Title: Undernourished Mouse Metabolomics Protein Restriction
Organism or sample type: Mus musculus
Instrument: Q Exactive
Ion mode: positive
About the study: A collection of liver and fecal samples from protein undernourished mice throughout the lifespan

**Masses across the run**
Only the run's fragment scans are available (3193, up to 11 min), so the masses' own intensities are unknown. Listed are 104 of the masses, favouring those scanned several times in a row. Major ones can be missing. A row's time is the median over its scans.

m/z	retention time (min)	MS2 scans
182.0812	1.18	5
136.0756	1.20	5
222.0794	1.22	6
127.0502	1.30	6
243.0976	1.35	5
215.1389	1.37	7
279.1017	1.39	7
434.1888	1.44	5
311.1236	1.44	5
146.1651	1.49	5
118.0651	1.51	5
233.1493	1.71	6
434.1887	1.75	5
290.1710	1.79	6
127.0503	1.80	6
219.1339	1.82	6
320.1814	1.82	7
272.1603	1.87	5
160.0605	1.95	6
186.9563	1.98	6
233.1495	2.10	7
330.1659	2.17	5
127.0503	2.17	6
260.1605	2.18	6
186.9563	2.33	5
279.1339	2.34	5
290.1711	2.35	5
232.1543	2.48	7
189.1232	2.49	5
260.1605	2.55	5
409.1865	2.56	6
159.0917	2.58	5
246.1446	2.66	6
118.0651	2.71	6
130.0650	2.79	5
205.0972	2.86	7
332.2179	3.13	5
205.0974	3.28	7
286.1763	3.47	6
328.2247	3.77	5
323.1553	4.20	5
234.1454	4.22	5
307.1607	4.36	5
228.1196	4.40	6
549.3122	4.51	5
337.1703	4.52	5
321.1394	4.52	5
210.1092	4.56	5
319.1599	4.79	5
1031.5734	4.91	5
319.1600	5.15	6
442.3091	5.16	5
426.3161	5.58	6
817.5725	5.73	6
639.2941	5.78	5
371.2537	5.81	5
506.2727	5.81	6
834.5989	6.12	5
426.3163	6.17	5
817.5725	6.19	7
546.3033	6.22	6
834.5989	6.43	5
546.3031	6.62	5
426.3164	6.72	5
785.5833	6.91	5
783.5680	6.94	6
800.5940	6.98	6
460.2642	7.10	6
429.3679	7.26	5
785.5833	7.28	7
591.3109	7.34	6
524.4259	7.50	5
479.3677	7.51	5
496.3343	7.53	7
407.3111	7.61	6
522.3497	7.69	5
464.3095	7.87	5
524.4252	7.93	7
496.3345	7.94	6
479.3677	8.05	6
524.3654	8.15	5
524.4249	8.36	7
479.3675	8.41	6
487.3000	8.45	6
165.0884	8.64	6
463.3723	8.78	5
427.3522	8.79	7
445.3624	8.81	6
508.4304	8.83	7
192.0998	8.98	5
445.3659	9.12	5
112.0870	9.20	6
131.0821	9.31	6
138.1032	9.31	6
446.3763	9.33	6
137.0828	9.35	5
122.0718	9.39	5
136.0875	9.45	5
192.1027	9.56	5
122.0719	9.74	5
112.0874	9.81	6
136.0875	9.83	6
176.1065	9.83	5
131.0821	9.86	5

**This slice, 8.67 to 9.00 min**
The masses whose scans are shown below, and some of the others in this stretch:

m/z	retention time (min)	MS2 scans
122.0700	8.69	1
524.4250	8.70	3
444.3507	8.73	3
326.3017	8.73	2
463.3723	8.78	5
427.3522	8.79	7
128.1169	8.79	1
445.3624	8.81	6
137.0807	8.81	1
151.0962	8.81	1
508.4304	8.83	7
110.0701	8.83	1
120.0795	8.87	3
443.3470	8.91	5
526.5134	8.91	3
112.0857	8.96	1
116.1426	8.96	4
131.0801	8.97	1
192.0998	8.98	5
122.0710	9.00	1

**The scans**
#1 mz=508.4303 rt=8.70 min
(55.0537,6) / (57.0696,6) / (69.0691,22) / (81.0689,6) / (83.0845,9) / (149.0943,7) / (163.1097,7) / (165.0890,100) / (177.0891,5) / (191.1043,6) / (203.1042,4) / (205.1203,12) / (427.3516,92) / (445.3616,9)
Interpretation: Fragments with one fitting formula: 69.0691 C5H9+, 57.0696 C4H9+, 55.0537 C4H7+.

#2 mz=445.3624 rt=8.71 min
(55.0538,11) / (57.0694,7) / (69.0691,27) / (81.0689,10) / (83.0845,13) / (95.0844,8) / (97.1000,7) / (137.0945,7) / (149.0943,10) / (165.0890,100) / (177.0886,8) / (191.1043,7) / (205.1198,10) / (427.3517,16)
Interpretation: Mass differences fit H2O to 427.3517. Fragments with one fitting formula: 69.0691 C5H9+, 57.0694 C4H9+, 55.0538 C4H7+.

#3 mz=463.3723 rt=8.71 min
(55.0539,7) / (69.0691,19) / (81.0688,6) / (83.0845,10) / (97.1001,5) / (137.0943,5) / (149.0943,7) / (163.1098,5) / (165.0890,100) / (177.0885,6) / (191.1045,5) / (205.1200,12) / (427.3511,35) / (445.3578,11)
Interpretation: Mass differences fit 2 H2O to 427.3511. Fragments with one fitting formula: 69.0691 C5H9+, 55.0539 C4H7+.

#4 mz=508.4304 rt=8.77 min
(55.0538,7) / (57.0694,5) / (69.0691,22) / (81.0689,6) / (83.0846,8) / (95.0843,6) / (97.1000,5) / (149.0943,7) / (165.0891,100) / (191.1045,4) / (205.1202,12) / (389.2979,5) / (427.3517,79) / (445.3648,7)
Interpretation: Fragments with one fitting formula: 69.0691 C5H9+, 57.0694 C4H9+, 55.0538 C4H7+.

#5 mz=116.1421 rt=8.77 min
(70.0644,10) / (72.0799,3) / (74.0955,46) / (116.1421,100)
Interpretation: Mass differences fit C3H6 to 74.0955. Fragments with one fitting formula: 74.0955 C4H12N+, 72.0799 C4H10N+.

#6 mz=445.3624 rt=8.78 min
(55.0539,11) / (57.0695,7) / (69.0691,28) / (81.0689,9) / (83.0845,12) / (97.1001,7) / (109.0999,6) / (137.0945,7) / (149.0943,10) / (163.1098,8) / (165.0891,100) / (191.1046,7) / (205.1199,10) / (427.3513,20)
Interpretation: Mass differences fit H2O to 427.3513. Fragments with one fitting formula: 69.0691 C5H9+, 57.0695 C4H9+, 55.0539 C4H7+.

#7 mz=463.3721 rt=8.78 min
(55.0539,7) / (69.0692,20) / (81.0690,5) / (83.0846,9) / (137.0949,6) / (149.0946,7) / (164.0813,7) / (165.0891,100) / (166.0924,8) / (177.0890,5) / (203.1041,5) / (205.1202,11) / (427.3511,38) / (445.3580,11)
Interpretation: Mass differences fit 2 H2O to 427.3511. Fragments with one fitting formula: 81.0690 C6H9+, 69.0692 C5H9+, 55.0539 C4H7+.

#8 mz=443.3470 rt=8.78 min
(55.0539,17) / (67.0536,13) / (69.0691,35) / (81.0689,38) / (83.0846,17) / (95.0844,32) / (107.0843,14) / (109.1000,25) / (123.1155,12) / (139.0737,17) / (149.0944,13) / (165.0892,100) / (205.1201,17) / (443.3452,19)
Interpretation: Fragments with one fitting formula: 69.0691 C5H9+, 67.0536 C5H7+, 55.0539 C4H7+.

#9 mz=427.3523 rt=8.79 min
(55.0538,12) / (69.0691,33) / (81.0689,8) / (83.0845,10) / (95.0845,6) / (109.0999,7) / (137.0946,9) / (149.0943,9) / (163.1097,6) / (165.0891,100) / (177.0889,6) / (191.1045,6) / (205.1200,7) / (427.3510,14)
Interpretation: Fragments with one fitting formula: 69.0691 C5H9+, 55.0538 C4H7+.

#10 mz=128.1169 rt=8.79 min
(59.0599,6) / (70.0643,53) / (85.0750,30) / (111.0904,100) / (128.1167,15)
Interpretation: Mass differences fit NH3 to 111.0904. Fragments with one fitting formula: 70.0643 C4H8N+, 59.0599 C2H7N2+. Possible markers: 70.0643 (proline immonium).

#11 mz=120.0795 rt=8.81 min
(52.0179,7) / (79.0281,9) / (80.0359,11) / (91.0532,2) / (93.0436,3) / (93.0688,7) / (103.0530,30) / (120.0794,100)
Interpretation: Mass differences fit NH3 to 103.0530, HCN to 93.0688, C5H8 to 52.0179. Fragments with one fitting formula: 52.0179 C3H2N+.

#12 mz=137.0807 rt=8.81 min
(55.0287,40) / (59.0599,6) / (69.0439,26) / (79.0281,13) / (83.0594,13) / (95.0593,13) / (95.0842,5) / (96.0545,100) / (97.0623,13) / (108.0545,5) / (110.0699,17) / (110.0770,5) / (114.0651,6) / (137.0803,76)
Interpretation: Mass differences fit HCN to 110.0699. Fragments with one fitting formula: 69.0439 C3H5N2+, 59.0599 C2H7N2+, 55.0287 C2H3N2+.

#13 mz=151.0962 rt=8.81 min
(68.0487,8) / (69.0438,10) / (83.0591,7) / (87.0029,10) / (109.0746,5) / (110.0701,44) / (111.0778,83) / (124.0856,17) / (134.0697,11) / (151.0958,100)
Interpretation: Mass differences fit NH3 to 134.0697, HCN to 124.0856. Fragments with one fitting formula: 68.0487 C4H6N+.

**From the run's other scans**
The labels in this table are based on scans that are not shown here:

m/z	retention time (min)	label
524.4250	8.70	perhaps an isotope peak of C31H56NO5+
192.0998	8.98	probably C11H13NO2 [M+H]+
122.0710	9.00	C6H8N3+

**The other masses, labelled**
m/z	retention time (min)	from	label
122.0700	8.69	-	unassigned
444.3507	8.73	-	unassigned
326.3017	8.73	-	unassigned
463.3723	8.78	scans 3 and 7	unassigned
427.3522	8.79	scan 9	unassigned
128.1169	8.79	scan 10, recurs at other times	unassigned (perhaps background, or a peak's tail)
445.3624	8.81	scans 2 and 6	unassigned
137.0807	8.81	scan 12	unassigned
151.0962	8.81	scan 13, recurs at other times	unassigned (perhaps background, or a peak's tail)
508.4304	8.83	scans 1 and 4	unassigned
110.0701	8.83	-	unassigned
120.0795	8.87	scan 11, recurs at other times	unassigned (perhaps background, or a peak's tail)
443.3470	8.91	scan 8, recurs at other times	unassigned (perhaps background, or a peak's tail)
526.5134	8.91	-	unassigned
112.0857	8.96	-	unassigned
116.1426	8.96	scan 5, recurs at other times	unassigned (perhaps background, or a peak's tail)
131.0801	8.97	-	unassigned